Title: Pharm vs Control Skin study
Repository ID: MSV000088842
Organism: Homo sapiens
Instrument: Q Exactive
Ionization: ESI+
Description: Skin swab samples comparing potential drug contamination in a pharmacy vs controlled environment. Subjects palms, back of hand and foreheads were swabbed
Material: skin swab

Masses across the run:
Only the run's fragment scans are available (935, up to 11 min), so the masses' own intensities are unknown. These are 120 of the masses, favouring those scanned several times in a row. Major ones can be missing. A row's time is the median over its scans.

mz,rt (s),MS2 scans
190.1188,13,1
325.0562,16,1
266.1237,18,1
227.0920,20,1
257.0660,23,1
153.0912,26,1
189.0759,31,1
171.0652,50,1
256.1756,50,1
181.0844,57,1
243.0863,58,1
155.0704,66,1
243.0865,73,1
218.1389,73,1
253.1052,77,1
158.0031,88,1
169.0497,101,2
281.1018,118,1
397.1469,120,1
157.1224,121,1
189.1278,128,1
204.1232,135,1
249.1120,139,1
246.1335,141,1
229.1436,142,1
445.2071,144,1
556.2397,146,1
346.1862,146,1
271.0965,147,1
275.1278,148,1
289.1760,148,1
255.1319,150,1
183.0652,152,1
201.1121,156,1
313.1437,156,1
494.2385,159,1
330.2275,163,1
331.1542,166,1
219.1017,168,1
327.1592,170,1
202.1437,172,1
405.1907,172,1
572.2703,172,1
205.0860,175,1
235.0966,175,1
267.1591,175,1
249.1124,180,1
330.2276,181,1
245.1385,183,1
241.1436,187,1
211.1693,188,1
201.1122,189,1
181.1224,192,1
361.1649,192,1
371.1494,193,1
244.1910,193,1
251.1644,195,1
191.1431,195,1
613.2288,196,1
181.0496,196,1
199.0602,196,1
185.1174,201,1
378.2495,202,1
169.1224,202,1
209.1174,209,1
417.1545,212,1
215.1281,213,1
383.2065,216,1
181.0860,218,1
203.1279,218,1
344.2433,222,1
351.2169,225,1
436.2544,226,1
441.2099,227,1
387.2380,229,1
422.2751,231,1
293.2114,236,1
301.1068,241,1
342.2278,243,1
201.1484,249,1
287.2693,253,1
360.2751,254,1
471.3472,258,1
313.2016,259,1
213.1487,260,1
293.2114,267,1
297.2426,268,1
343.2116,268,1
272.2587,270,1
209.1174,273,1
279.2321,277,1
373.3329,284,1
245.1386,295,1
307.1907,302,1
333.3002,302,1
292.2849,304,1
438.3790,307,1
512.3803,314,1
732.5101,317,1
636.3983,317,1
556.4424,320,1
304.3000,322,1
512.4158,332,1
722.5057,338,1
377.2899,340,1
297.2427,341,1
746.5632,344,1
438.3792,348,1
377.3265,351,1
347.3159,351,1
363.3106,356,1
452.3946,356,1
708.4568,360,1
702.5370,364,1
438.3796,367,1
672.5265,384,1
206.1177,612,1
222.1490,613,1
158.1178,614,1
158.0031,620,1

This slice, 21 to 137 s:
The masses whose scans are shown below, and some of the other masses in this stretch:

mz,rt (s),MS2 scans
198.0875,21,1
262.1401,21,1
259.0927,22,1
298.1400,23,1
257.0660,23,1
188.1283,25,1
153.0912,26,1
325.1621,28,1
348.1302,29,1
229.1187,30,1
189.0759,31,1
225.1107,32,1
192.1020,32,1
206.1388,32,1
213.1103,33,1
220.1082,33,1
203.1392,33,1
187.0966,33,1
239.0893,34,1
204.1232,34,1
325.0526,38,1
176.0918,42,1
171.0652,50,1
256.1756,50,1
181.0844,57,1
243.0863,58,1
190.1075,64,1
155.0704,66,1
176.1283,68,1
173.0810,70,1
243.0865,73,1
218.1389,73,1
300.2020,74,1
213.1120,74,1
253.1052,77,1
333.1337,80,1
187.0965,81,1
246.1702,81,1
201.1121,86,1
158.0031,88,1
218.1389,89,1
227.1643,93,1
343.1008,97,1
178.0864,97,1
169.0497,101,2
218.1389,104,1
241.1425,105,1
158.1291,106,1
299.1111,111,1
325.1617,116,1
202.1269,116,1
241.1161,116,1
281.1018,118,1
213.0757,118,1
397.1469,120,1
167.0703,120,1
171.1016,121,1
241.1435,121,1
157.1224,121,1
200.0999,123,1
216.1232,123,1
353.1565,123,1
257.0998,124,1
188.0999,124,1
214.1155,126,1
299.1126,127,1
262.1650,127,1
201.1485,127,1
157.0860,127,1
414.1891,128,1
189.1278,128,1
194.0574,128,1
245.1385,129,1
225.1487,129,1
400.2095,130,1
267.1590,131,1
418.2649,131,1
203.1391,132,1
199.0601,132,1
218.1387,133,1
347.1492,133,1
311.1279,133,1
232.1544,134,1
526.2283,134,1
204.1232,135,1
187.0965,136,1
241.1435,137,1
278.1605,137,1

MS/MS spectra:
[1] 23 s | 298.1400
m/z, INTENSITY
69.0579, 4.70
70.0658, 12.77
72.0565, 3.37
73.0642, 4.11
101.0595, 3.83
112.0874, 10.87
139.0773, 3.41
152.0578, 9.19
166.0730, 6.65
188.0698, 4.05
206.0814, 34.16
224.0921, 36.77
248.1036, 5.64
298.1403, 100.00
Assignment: The ion is C13H20N3O5+. Estimated probability 0.98.
Peak assignments: m/z 70.0658 C4H8N+; m/z 73.0642 C4H9O+; m/z 101.0595 C5H9O2+; m/z 112.0874 C5H10N3+; m/z 152.0578 C7H8N2O2+•; m/z 166.0730 C8H10N2O2+•; m/z 206.0814 C11H12NO3+ (loss of C2H8N2O2); m/z 224.0921 C11H14NO4+ (loss of C2H6N2O); m/z 248.1036 C12H14N3O3+; m/z 298.1403 C13H20N3O5+ (precursor)

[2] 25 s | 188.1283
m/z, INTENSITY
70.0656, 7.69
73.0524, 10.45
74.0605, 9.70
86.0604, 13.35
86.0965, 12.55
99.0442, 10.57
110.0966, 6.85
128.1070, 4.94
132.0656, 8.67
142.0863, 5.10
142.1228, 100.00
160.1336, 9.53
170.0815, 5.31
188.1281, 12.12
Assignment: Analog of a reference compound (CCC(=O)NC(C(=O)O)C(C)C); mass difference +14.0157, +CH2. (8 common, 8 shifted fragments) That gives C9H17NO3 ([M+H]+). The scaffold is a hypothesis.
Peak assignments: m/z 70.0656 C4H8N+; m/z 74.0605 C3H8NO+; m/z 86.0604 C4H8NO+; m/z 86.0965 C5H12N+; m/z 99.0442 C5H7O2+ (loss of C4H11NO); m/z 128.1070 C7H14NO+ (loss of C2H4O2); m/z 132.0656 C5H10NO3+ (loss of C4H8); m/z 142.0863 C7H12NO2+ (loss of C2H6O); m/z 142.1228 C8H16NO+ (loss of CH2O2); m/z 160.1336 C8H18NO2+ (loss of CO); m/z 188.1281 C9H18NO3+ (precursor)

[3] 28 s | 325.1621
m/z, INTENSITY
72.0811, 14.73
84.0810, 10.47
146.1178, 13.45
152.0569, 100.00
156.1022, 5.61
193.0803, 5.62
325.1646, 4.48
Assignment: [M+H]+, C13H20N6O4, CC(C)C(N)C(=O)OCCOCn1cnc2c(O)nc(=N)[nH]c21, Valacyclovir [level 2]. Compound class: Organic acids and derivatives / Carboxylic acids and derivatives.
Peak assignments: m/z 72.0811 C4H10N+ valine immonium; m/z 84.0810 C5H10N+; m/z 146.1178 C7H16NO2+ (*CCOC(=O)C(N)C(C)C); m/z 152.0569 C5H6N5O+ (*n1cnc2c(O)nc(=N)[nH]c21); m/z 156.1022 C8H14NO2+; m/z 325.1646 C13H21N6O4+ (precursor)

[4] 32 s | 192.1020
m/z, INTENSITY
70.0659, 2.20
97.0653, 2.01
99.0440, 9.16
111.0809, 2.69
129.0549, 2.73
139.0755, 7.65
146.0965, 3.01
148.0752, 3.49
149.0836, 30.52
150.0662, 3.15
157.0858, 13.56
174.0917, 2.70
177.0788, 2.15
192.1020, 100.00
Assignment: The ion is C11H14NO2+. Estimated probability 0.98.
Peak assignments: m/z 70.0659 C4H8N+; m/z 97.0653 C6H9O+ (loss of C5H5NO); m/z 99.0440 C5H7O2+ (loss of C6H7N); m/z 111.0809 C7H11O+ (loss of C4H3NO); m/z 139.0755 C8H11O2+ (loss of C3H3N); m/z 146.0965 C10H12N+ (loss of CH2O2); m/z 148.0752 C9H10NO+ (loss of C2H4O); m/z 149.0836 C9H11NO+•; m/z 174.0917 C11H12NO+ (loss of H2O); m/z 192.1020 C11H14NO2+ (precursor)

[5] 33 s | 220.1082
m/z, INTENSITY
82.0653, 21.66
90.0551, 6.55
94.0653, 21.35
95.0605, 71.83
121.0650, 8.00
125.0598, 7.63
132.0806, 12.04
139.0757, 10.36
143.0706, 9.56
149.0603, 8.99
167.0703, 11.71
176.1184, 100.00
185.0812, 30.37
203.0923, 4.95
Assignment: Ion C11H14N3O2+, likely [M+H]+ of C11H13N3O2; structure open. Estimated probability 0.93.
Peak assignments: m/z 82.0653 C5H8N+; m/z 90.0551 C3H8NO2+; m/z 94.0653 C6H8N+; m/z 95.0605 C5H7N2+; m/z 121.0650 C8H9O+ (loss of C3H5N3O); m/z 125.0598 C7H9O2+ (loss of C4H5N3); m/z 132.0806 C9H10N+ (loss of C2H4N2O2); m/z 139.0757 C8H11O2+ (loss of C3H3N3); m/z 149.0603 C9H9O2+ (loss of C2H5N3); m/z 176.1184 C10H14N3+ (loss of CO2)

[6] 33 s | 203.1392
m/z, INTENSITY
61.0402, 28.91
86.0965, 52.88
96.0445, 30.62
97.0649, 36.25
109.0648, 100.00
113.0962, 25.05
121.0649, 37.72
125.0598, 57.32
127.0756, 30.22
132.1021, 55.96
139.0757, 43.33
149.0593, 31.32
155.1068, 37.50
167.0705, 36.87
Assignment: Ion C9H19N2O3+, likely [M+H]+ of C9H18N2O3; structure open. Estimated probability 0.94.
Peak assignments: m/z 86.0965 C5H12N+; m/z 96.0445 C5H6NO+; m/z 97.0649 C6H9O+; m/z 109.0648 C7H9O+; m/z 113.0962 C7H13O+ (loss of C2H6N2O2); m/z 121.0649 C8H9O+; m/z 125.0598 C7H9O2+; m/z 127.0756 C7H11O2+ (loss of C2H8N2O); m/z 132.1021 C6H14NO2+ (loss of C3H5NO); m/z 139.0757 C8H11O2+

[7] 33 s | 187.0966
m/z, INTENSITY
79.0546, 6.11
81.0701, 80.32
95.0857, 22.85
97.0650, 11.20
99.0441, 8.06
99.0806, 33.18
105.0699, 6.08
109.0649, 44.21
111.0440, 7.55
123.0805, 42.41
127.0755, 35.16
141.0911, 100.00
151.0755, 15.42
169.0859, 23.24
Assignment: The ion is C9H15O4+. Estimated probability 1.00.
Peak assignments: m/z 79.0546 C6H7+; m/z 81.0701 C6H9+; m/z 95.0857 C7H11+ (loss of C2H4O4); m/z 97.0650 C6H9O+ (loss of C3H6O3); m/z 99.0441 C5H7O2+ (loss of C4H8O2); m/z 99.0806 C6H11O+ (loss of C3H4O3); m/z 105.0699 C8H9+; m/z 109.0649 C7H9O+ (loss of C2H6O3); m/z 111.0440 C6H7O2+ (loss of C3H8O2); m/z 123.0805 C8H11O+ (loss of CH2O2 + H2O); m/z 127.0755 C7H11O2+ (loss of C2H4O2); m/z 141.0911 C8H13O2+ (loss of CH2O2); m/z 151.0755 C9H11O2+ (loss of 2 H2O); m/z 169.0859 C9H13O3+ (loss of H2O)

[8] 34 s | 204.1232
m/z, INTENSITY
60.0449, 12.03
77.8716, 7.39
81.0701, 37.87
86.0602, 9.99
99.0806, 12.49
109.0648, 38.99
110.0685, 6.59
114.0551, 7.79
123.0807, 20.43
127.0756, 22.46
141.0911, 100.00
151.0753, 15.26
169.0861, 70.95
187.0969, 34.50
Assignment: The ion is C9H18NO4+. Estimated probability 1.00.
Peak assignments: m/z 81.0701 C6H9+; m/z 99.0806 C6H11O+; m/z 109.0648 C7H9O+; m/z 123.0807 C8H11O+; m/z 127.0756 C7H11O2+ (loss of C2H7NO2); m/z 141.0911 C8H13O2+ (loss of CH5NO2); m/z 151.0753 C9H11O2+ (loss of 2 H2O + NH3); m/z 169.0861 C9H13O3+ (loss of H2O + NH3); m/z 187.0969 C9H15O4+ (loss of NH3)

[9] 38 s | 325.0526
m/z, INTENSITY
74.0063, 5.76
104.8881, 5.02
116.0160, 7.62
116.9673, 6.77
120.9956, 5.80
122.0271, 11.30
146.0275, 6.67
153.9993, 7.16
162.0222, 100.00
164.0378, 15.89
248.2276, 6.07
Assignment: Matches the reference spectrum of N,N'-Diacetyl-L-cystine. Formula C10H16N2O6S2, ion [M+H]+, structure O=C(C)NC(CSSCC(NC(C)=O)C(=O)O)C(=O)O. Compound class: Carboxylic acids and derivatives.
Peak assignments: m/z 74.0063 C2H4NS+; m/z 116.0160 C4H6NOS+; m/z 120.9956 C3H5O3S+; m/z 122.0271 C3H8NO2S+; m/z 146.0275 C5H8NO2S+; m/z 153.9993 C3H8NO2S2+; m/z 162.0222 C5H8NO3S+ (*SCC(NC(C)=O)C(=O)O); m/z 164.0378 C5H10NO3S+ (*SCC(NC(C)=O)C(=O)O)

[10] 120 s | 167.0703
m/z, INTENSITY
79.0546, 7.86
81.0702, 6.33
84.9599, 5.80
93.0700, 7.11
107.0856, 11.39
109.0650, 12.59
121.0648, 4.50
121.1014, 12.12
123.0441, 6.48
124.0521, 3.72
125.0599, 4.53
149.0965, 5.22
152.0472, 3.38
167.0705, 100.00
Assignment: Ion C9H11O3+, likely [M+H]+ of C9H10O3; structure open. Estimated probability 0.84.
Peak assignments: m/z 79.0546 C6H7+ (loss of C3H4O3); m/z 81.0702 C6H9+ (loss of C3H2O3); m/z 93.0700 C7H9+ (loss of C2H2O3); m/z 109.0650 C7H9O+ (loss of C2H2O2); m/z 121.0648 C8H9O+ (loss of CH2O2); m/z 123.0441 C7H7O2+ (loss of C2H4O); m/z 124.0521 C7H8O2+•; m/z 125.0599 C7H9O2+ (loss of C2H2O); m/z 152.0472 C8H8O3+•; m/z 167.0705 C9H11O3+ (precursor)

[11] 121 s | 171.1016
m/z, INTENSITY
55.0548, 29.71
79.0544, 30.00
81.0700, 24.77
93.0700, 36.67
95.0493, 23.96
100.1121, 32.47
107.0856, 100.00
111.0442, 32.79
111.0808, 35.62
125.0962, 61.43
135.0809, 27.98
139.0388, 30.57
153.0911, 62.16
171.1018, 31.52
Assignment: Ion C9H15O3+, likely [M+H]+ of C9H14O3; structure open. Estimated probability 0.87.
Peak assignments: m/z 55.0548 C4H7+; m/z 79.0544 C6H7+ (loss of C3H8O3); m/z 81.0700 C6H9+ (loss of C3H6O3); m/z 93.0700 C7H9+ (loss of C2H6O3); m/z 95.0493 C6H7O+ (loss of C3H8O2); m/z 107.0856 C8H11+ (loss of CH2O2 + H2O); m/z 111.0442 C6H7O2+ (loss of C3H8O); m/z 111.0808 C7H11O+ (loss of C2H4O2); m/z 125.0962 C8H13O+ (loss of CH2O2); m/z 135.0809 C9H11O+ (loss of 2 H2O); m/z 153.0911 C9H13O2+ (loss of H2O); m/z 171.1018 C9H15O3+ (precursor)

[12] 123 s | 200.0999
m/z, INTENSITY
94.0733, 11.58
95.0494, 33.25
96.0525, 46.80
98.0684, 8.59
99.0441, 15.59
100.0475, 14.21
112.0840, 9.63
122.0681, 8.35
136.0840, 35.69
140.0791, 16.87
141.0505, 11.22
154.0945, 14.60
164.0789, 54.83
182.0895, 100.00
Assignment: The ion is C10H15O4+. What was isolated is the M+1 isotope of that ion.

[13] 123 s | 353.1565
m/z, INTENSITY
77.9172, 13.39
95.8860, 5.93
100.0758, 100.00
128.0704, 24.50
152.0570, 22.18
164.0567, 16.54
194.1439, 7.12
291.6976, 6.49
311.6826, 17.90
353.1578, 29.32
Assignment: By mass alone: 164.0567 C6H6N5O+, 128.0704 C6H10NO2+, 100.0758 C5H10NO+.

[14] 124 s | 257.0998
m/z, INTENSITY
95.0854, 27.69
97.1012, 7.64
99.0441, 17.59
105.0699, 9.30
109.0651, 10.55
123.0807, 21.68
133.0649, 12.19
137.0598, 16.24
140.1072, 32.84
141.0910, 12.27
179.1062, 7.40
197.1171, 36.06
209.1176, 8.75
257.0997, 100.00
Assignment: Ion C10H18NaO6+, likely [M+Na]+ of C10H18O6; structure open. Estimated probability 0.93. Likely class: Hydroxy acids and derivatives. This ion alone may not settle the call.
Peak assignments: m/z 95.0854 C7H11+; m/z 97.1012 C7H13+; m/z 99.0441 C5H7O2+; m/z 105.0699 C8H9+; m/z 109.0651 C7H9O+; m/z 123.0807 C8H11O+; m/z 133.0649 C9H9O+; m/z 137.0598 C8H9O2+; m/z 141.0910 C8H13O2+; m/z 257.0997 C10H18NaO6+ (precursor)

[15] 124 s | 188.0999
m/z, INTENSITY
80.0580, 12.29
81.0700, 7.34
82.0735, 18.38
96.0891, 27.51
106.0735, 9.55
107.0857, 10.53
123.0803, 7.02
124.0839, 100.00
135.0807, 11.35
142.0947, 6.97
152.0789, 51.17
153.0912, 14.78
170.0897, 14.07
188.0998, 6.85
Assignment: The ion is C9H15O4+. What was isolated is the M+1 isotope of that ion.

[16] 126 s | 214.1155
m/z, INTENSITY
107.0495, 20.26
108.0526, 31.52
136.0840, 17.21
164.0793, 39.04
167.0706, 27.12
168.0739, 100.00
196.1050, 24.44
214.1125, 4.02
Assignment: The ion is C11H17O4+. What was isolated is the M+1 isotope of that ion.

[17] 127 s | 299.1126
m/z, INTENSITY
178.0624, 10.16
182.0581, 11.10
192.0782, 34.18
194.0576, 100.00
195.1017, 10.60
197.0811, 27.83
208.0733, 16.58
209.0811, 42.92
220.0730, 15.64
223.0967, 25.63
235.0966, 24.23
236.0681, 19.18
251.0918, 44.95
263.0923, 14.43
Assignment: The ion is C14H19O7+. Estimated probability 0.98.
Peak assignments: m/z 178.0624 C10H10O3+•; m/z 182.0581 C9H10O4+•; m/z 192.0782 C11H12O3+•; m/z 194.0576 C10H10O4+•; m/z 195.1017 C11H15O3+; m/z 197.0811 C10H13O4+; m/z 208.0733 C11H12O4+•; m/z 209.0811 C11H13O4+ (loss of C3H6O3); m/z 220.0730 C12H12O4+•; m/z 223.0967 C12H15O4+ (loss of C2H4O3); m/z 235.0966 C13H15O4+ (loss of CH2O2 + H2O); m/z 236.0681 C12H12O5+•; m/z 251.0918 C13H15O5+ (loss of CH4O2); m/z 263.0923 C14H15O5+ (loss of 2 H2O)

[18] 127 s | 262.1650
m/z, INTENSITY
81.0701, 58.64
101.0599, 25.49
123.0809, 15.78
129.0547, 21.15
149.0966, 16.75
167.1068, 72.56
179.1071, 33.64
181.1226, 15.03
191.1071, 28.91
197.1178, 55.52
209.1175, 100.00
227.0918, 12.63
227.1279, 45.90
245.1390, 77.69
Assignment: Ion C12H24NO5+, likely [M+NH4]+ of C12H20O5; structure open. Estimated probability 0.99.
Peak assignments: m/z 81.0701 C6H9+; m/z 101.0599 C5H9O2+; m/z 123.0809 C8H11O+; m/z 129.0547 C6H9O3+; m/z 149.0966 C10H13O+; m/z 167.1068 C10H15O2+; m/z 179.1071 C11H15O2+; m/z 181.1226 C11H17O2+; m/z 191.1071 C12H15O2+; m/z 197.1178 C11H17O3+; m/z 209.1175 C12H17O3+ (loss of 2 H2O + NH3); m/z 227.1279 C12H19O4+ (loss of H2O + NH3); m/z 245.1390 C12H21O5+ (loss of NH3)

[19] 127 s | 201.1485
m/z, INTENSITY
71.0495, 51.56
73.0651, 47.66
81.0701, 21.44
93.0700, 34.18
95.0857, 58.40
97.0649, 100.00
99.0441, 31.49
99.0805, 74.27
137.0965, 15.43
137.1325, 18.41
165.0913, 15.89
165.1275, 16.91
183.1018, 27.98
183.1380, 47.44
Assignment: Ion C11H21O3+, likely [M+H]+ of C11H20O3; structure open. Estimated probability 0.87.
Peak assignments: m/z 71.0495 C4H7O+; m/z 73.0651 C4H9O+; m/z 81.0701 C6H9+; m/z 93.0700 C7H9+; m/z 95.0857 C7H11+; m/z 97.0649 C6H9O+; m/z 99.0441 C5H7O2+; m/z 99.0805 C6H11O+; m/z 137.0965 C9H13O+; m/z 137.1325 C10H17+ (loss of CH2O2 + H2O); m/z 165.1275 C11H17O+ (loss of 2 H2O); m/z 183.1380 C11H19O2+ (loss of H2O)

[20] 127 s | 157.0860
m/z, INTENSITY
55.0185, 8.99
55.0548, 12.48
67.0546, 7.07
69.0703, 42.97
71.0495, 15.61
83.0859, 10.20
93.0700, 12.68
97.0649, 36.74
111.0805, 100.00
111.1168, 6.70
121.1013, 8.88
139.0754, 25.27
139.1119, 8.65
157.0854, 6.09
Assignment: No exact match. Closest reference: FA 9:2 ([M+H]+ 155.1067), shifted by +1.9793 (+O -CH2). 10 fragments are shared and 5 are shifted. Likely C8H12O3, observed as [M+H]+. The scaffold is a hypothesis.
Peak assignments: m/z 55.0548 C4H7+; m/z 67.0546 C5H7+ (loss of C3H6O3); m/z 69.0703 C5H9+ (loss of C3H4O3); m/z 71.0495 C4H7O+ (loss of C4H6O2); m/z 83.0859 C6H11+ (loss of C2H2O3); m/z 93.0700 C7H9+ (loss of CH2O2 + H2O); m/z 97.0649 C6H9O+ (loss of C2H4O2); m/z 111.0805 C7H11O+ (loss of CH2O2); m/z 139.0754 C8H11O2+ (loss of H2O); m/z 157.0854 C8H13O3+ (precursor)

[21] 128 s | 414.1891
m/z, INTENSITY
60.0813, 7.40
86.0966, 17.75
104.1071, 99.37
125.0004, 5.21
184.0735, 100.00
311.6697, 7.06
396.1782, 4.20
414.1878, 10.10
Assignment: Tentatively the lipid LPC 8:1;O2 (C16H32NO9P, [M+H]+). Estimated probability 0.68.
Peak assignments: m/z 60.0813 C3H10N+; m/z 86.0966 C5H12N+; m/z 104.1071 C5H14NO+; m/z 125.0004 C2H6O4P+; m/z 184.0735 C5H15NO4P+; m/z 396.1782 C16H31NO8P+ (loss of H2O); m/z 414.1878 C16H33NO9P+ (precursor)

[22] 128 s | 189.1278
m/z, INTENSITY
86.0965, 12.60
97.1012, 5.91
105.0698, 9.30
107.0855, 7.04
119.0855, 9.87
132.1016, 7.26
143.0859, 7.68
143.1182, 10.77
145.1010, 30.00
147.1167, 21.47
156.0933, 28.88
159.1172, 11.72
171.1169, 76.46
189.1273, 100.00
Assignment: Level 4: C13H17O+.
Peak assignments: m/z 97.1012 C7H13+ (loss of C6H4O); m/z 105.0698 C8H9+ (loss of C5H8O); m/z 107.0855 C8H11+ (loss of C5H6O); m/z 119.0855 C9H11+ (loss of C4H6O); m/z 143.0859 C11H11+ (loss of C2H6O); m/z 145.1010 C11H13+ (loss of C2H4O); m/z 147.1167 C11H15+ (loss of C2H2O); m/z 156.0933 C12H12+•; m/z 159.1172 C12H15+ (loss of CH2O); m/z 171.1169 C13H15+ (loss of H2O); m/z 189.1273 C13H17O+ (precursor)

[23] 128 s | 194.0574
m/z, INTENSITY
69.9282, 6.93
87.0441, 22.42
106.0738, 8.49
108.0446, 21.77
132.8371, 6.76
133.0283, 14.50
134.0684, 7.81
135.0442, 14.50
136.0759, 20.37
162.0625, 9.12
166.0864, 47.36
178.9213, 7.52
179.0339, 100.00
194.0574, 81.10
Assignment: By mass alone: 108.0446 C6H6NO+, 87.0441 C4H7O2+.

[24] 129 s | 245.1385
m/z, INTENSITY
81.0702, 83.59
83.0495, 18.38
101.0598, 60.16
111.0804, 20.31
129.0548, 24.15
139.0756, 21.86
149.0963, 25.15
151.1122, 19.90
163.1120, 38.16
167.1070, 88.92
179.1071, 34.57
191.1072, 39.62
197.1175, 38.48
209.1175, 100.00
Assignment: Comes out with scan 18, and together they fit one molecule, C12H20O5, as [M+NH4]+ there and [M+H]+ here. The ion is then C12H21O5+.
Peak assignments: m/z 81.0702 C6H9+; m/z 83.0495 C5H7O+; m/z 101.0598 C5H9O2+; m/z 111.0804 C7H11O+; m/z 129.0548 C6H9O3+; m/z 139.0756 C8H11O2+; m/z 149.0963 C10H13O+; m/z 151.1122 C10H15O+ (loss of C2H6O4); m/z 163.1120 C11H15O+; m/z 167.1070 C10H15O2+ (loss of C2H6O3); m/z 179.1071 C11H15O2+; m/z 191.1072 C12H15O2+ (loss of 3 H2O); m/z 197.1175 C11H17O3+ (loss of CH4O2); m/z 209.1175 C12H17O3+ (loss of 2 H2O)

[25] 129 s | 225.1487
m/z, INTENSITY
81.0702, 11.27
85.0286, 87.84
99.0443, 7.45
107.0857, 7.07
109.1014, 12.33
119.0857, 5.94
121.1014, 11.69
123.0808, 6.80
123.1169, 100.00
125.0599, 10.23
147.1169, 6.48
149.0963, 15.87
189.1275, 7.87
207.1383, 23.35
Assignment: The ion is C13H21O3+. Estimated probability 1.00.
Peak assignments: m/z 81.0702 C6H9+; m/z 85.0286 C4H5O2+; m/z 99.0443 C5H7O2+; m/z 107.0857 C8H11+; m/z 109.1014 C8H13+; m/z 119.0857 C9H11+; m/z 121.1014 C9H13+; m/z 123.0808 C8H11O+; m/z 123.1169 C9H15+; m/z 125.0599 C7H9O2+; m/z 147.1169 C11H15+ (loss of C2H6O3); m/z 149.0963 C10H13O+ (loss of C3H8O2); m/z 189.1275 C13H17O+ (loss of 2 H2O); m/z 207.1383 C13H19O2+ (loss of H2O)

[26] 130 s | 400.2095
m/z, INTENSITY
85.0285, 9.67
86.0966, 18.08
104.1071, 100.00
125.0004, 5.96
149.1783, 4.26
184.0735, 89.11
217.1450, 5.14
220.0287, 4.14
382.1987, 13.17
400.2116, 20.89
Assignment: Tentatively the lipid LPC 8:0;O (C16H34NO8P, [M+H]+). Estimated probability 0.62.
Peak assignments: m/z 85.0285 C4H5O2+; m/z 86.0966 C5H12N+; m/z 104.1071 C5H14NO+; m/z 125.0004 C2H6O4P+; m/z 184.0735 C5H15NO4P+; m/z 382.1987 C16H33NO7P+ (loss of H2O); m/z 400.2116 C16H35NO8P+ (precursor)

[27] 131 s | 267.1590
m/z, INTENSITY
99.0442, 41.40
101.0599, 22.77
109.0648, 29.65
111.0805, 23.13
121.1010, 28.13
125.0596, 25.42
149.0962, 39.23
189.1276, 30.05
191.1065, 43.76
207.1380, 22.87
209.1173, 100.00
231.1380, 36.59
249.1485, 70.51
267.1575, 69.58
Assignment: The ion is C15H23O4+. Estimated probability 1.00.
Peak assignments: m/z 99.0442 C5H7O2+; m/z 101.0599 C5H9O2+; m/z 109.0648 C7H9O+; m/z 111.0805 C7H11O+; m/z 121.1010 C9H13+; m/z 125.0596 C7H9O2+; m/z 149.0962 C10H13O+; m/z 189.1276 C13H17O+ (loss of C2H6O3); m/z 191.1065 C12H15O2+ (loss of C3H8O2); m/z 207.1380 C13H19O2+ (loss of C2H4O2); m/z 209.1173 C12H17O3+ (loss of C3H6O); m/z 231.1380 C15H19O2+ (loss of 2 H2O); m/z 249.1485 C15H21O3+ (loss of H2O); m/z 267.1575 C15H23O4+ (precursor)

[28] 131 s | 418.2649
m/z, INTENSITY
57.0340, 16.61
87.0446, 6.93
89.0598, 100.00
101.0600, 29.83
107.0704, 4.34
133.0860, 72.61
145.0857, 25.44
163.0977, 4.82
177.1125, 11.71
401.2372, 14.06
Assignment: Ion C17H40NO10+, likely [M+NH4]+ of C17H36O10; structure open. Estimated probability 0.98. Likely class: Glycerolipids.
Possible structures for C17H36O10 [M+NH4]+ (probability): OCCOCCOCCOCCOCCOCC(O)COCCOCCO (in silico) (8%); OCCOCCOCCOCCOCC(O)COCCOCCOCCO (in silico) (7%); none of these (85%)
Peak assignments: m/z 57.0340 C3H5O+; m/z 87.0446 C4H7O2+; m/z 89.0598 C4H9O2+; m/z 101.0600 C5H9O2+; m/z 107.0704 C4H11O3+; m/z 133.0860 C6H13O3+; m/z 145.0857 C7H13O3+; m/z 177.1125 C8H17O4+

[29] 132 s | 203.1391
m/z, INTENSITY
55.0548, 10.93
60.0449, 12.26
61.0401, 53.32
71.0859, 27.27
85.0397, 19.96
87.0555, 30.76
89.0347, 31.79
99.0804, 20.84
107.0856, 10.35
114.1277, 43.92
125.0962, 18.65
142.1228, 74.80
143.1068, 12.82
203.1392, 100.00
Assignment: The ion is C9H19N2O3+. Estimated probability 1.00.
Peak assignments: m/z 55.0548 C4H7+; m/z 60.0449 C2H6NO+; m/z 71.0859 C5H11+; m/z 85.0397 C3H5N2O+; m/z 87.0555 C3H7N2O+; m/z 89.0347 C2H5N2O2+; m/z 99.0804 C6H11O+; m/z 107.0856 C8H11+; m/z 114.1277 C7H16N+ (loss of C2H3NO3); m/z 125.0962 C8H13O+ (loss of CH6N2O2); m/z 142.1228 C8H16NO+ (loss of CH3NO2); m/z 143.1068 C8H15O2+ (loss of CH4N2O); m/z 203.1392 C9H19N2O3+ (precursor)

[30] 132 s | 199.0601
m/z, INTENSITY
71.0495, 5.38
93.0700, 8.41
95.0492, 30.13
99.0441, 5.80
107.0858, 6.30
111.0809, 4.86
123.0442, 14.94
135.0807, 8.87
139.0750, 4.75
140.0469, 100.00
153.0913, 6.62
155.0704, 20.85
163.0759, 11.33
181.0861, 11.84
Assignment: Ion C9H11O5+, likely [M+H]+ of C9H10O5; structure open. Estimated probability 0.99. Likely class: Benzene and substituted derivatives.
Peak assignments: m/z 71.0495 C4H7O+; m/z 93.0700 C7H9+; m/z 95.0492 C6H7O+; m/z 99.0441 C5H7O2+; m/z 111.0809 C7H11O+ (loss of C2O4); m/z 123.0442 C7H7O2+ (loss of C2H4O3); m/z 140.0469 C7H8O3+•; m/z 155.0704 C8H11O3+ (loss of CO2)

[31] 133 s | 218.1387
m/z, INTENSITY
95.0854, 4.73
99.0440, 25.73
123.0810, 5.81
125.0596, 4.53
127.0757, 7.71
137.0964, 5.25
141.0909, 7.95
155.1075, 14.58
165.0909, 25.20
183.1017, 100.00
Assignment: The ion is C10H20NO4+. Estimated probability 1.00.
Peak assignments: m/z 95.0854 C7H11+; m/z 99.0440 C5H7O2+; m/z 123.0810 C8H11O+; m/z 125.0596 C7H9O2+; m/z 127.0757 C7H11O2+ (loss of C3H9NO2); m/z 137.0964 C9H13O+; m/z 141.0909 C8H13O2+ (loss of C2H7NO2); m/z 155.1075 C9H15O2+ (loss of CH5NO2); m/z 165.0909 C10H13O2+ (loss of 2 H2O + NH3); m/z 183.1017 C10H15O3+ (loss of H2O + NH3)

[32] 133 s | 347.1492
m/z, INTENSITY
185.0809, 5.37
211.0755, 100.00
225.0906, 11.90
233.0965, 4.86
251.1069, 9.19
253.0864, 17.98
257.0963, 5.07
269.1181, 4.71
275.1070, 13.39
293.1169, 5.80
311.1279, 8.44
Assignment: [M+H]+ of C19H22O6; a weak lead is Oc1ccc2cc1-c1cc(ccc1O)CC(O)C(O)CC(O)C(O)C2 or something close to it. Estimated probability 0.51.
Possible structures for C19H22O6 [M+H]+ (probability): Oc1ccc2cc1-c1cc(ccc1O)CC(O)C(O)CC(O)C(O)C2 (35%); Oc1ccc2cc1-c1cc(ccc1O)CC(O)C(O)C(O)CC(O)C2 (11%); none of these (54%)
Peak assignments: m/z 185.0809 C9H13O4+; m/z 211.0755 C14H11O2+; m/z 225.0906 C15H13O2+; m/z 233.0965 C17H13O+; m/z 251.1069 C17H15O2+; m/z 253.0864 C16H13O3+; m/z 257.0963 C19H13O+; m/z 269.1181 C17H17O3+ (loss of C2H6O3); m/z 275.1070 C19H15O2+; m/z 293.1169 C19H17O3+ (loss of 3 H2O); m/z 311.1279 C19H19O4+ (loss of 2 H2O)

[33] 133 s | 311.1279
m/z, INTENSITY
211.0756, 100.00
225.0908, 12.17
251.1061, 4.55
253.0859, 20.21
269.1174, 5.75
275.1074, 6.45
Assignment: Appears at about the same time as scan 32, and the two masses fit one molecule, C19H22O6, as [M+H]+ there and [M+H-2H2O]+ here. That would make the ion C19H19O4+.
Possible structures for C19H18O4 [M+H]+ (probability): O=C1CCc2ccc(O)c(c2)-c2cc(ccc2O)CCC(=O)C1 (in silico) (11%); O=C1C=CC(O)Cc2ccc(O)c(c2)-c2cc(ccc2O)CC1 (6%); none of these (83%)
Peak assignments: m/z 211.0756 C14H11O2+; m/z 225.0908 C15H13O2+ (loss of C4H6O2); m/z 251.1061 C17H15O2+ (loss of C2H4O2); m/z 253.0859 C16H13O3+ (loss of C3H6O); m/z 269.1174 C17H17O3+ (loss of C2H2O); m/z 275.1074 C19H15O2+ (loss of 2 H2O)

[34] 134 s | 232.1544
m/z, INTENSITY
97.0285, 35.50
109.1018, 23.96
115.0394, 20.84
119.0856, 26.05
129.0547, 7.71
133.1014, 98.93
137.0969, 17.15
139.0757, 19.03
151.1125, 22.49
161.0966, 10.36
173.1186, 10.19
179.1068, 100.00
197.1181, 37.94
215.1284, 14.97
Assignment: Ion C11H22NO4+, likely [M+NH4]+ of C11H18O4; structure open. Estimated probability 0.99.
Possible structures for C11H18O4 [M+NH4]+ (probability): CC(=O)CCCCC(=O)CCCC(=O)O (in silico) (7%); CC(C)(O)C1CCC2(C)OC(=O)CC2O1 (3%); none of these (90%)
Peak assignments: m/z 97.0285 C5H5O2+; m/z 109.1018 C8H13+; m/z 115.0394 C5H7O3+; m/z 119.0856 C9H11+; m/z 129.0547 C6H9O3+; m/z 133.1014 C10H13+; m/z 137.0969 C9H13O+; m/z 139.0757 C8H11O2+; m/z 151.1125 C10H15O+; m/z 161.0966 C11H13O+; m/z 179.1068 C11H15O2+ (loss of 2 H2O + NH3); m/z 197.1181 C11H17O3+ (loss of H2O + NH3); m/z 215.1284 C11H19O4+ (loss of NH3)

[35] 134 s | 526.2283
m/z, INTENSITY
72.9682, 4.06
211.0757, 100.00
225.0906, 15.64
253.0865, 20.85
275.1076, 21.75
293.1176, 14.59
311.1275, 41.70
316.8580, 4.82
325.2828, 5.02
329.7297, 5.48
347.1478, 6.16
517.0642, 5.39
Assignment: Ion C25H36NO11+, likely [M+NH4]+ of C25H32O11; structure open. Estimated probability 0.95. Likely class: Diarylheptanoids.
Peak assignments: m/z 211.0757 C14H11O2+; m/z 225.0906 C15H13O2+; m/z 253.0865 C16H13O3+; m/z 275.1076 C19H15O2+

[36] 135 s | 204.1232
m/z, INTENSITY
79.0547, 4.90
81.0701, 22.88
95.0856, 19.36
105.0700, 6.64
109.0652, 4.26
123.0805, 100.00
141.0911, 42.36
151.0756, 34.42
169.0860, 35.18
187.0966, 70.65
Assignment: The ion is C9H18NO4+. Estimated probability 1.00.
Peak assignments: m/z 79.0547 C6H7+; m/z 81.0701 C6H9+; m/z 95.0856 C7H11+; m/z 105.0700 C8H9+; m/z 109.0652 C7H9O+; m/z 123.0805 C8H11O+; m/z 141.0911 C8H13O2+ (loss of CH5NO2); m/z 151.0756 C9H11O2+ (loss of 2 H2O + NH3); m/z 169.0860 C9H13O3+ (loss of H2O + NH3); m/z 187.0966 C9H15O4+ (loss of NH3)

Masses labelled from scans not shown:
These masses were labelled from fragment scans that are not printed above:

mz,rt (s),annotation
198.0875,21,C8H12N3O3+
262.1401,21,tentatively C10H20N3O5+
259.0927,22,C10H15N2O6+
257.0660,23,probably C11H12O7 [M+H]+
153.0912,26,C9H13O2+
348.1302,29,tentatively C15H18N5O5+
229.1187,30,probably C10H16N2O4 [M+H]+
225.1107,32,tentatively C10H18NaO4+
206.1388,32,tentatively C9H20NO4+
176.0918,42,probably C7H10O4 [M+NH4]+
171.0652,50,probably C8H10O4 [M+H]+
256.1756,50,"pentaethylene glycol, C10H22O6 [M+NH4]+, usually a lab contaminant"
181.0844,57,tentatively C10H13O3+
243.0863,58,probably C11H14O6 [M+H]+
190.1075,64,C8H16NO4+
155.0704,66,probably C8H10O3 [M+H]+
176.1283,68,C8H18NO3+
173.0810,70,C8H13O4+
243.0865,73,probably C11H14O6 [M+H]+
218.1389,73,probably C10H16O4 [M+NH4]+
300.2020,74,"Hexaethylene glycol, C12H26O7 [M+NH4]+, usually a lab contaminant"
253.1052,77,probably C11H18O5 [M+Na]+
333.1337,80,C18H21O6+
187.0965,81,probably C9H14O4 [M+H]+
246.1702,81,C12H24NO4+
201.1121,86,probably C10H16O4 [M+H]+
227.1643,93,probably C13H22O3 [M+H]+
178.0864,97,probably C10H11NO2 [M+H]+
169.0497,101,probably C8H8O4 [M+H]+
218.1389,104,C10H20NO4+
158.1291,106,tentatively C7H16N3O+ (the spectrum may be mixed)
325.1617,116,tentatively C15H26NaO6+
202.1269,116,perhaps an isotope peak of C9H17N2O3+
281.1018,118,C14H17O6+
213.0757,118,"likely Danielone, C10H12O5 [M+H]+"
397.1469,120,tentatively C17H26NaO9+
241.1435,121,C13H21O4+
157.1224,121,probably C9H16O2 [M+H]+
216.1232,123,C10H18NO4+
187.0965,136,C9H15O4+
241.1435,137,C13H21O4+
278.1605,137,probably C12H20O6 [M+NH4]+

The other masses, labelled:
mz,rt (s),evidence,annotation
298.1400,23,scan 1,C13H20N3O5+
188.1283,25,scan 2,probably C9H17NO3 [M+H]+
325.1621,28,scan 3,"putatively Valacyclovir, C13H20N6O4 [M+H]+"
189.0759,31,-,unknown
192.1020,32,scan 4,C11H14NO2+
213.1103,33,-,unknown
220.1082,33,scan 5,probably C11H13N3O2 [M+H]+
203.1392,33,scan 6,probably C9H18N2O3 [M+H]+
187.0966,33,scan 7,C9H15O4+
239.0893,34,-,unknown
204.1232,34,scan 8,C9H18NO4+
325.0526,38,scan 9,"putatively N,N'-Diacetyl-L-cystine, C10H16N2O6S2 [M+H]+"
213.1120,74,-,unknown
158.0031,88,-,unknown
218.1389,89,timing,probably [M+NH4]+ of the molecule that gives 201.1121 (C10H16O4)
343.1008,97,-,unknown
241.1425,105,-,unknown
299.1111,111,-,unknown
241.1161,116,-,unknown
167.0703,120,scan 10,probably C9H10O3 [M+H]+
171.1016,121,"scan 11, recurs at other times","probably C9H14O3 [M+H]+ (perhaps background, or a peak's tail)"
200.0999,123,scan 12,perhaps an isotope peak of C10H15O4+
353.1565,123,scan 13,unknown
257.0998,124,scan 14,probably C10H18O6 [M+Na]+
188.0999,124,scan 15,perhaps an isotope peak of C9H15O4+
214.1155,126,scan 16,perhaps an isotope peak of C11H17O4+
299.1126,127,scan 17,C14H19O7+
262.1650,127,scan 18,probably C12H20O5 [M+NH4]+
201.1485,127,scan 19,probably C11H20O3 [M+H]+
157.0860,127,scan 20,probably C8H12O3 [M+H]+
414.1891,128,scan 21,"tentatively LPC 8:1;O2, C16H32NO9P [M+H]+"
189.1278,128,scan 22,C13H17O+
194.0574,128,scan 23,unknown
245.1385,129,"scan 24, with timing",probably [M+H]+ of the molecule that gives 262.1650 (C12H20O5)
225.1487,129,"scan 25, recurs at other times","C13H21O3+ (perhaps background, or a peak's tail)"
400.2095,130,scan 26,"tentatively LPC 8:0;O, C16H34NO8P [M+H]+"
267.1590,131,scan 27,C15H23O4+
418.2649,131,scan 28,probably C17H36O10 [M+NH4]+
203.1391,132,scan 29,C9H19N2O3+
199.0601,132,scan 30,probably C9H10O5 [M+H]+
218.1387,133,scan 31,C10H20NO4+
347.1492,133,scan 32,"tentatively Oc1ccc2cc1-c1cc(ccc1O)CC(O)C(O)CC(O)C(O)C2 or an isomer, C19H22O6 [M+H]+"
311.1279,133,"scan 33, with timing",probably [M+H-2H2O]+ of the molecule that gives 347.1492 (tentatively Oc1ccc2cc1-c1cc(ccc1O)CC(O)C(O)CC(O)C(O)C2 or an isomer)
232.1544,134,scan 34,probably C11H18O4 [M+NH4]+
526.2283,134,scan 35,probably C25H32O11 [M+NH4]+
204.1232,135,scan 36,C9H18NO4+

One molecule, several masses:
- At 86 s, 2 masses probably come from one molecule, C10H16O4: 201.1121 [M+H]+ and 218.1389 [M+NH4]+.
- At 127 s, 2 masses probably come from one molecule, C12H20O5: 262.1650 [M+NH4]+ and 245.1385 [M+H]+.
- At 133 s, 2 masses probably come from one molecule, tentatively Oc1ccc2cc1-c1cc(ccc1O)CC(O)C(O)CC(O)C(O)C2 or an isomer (C19H22O6): 347.1492 [M+H]+ and 311.1279 [M+H-2H2O]+.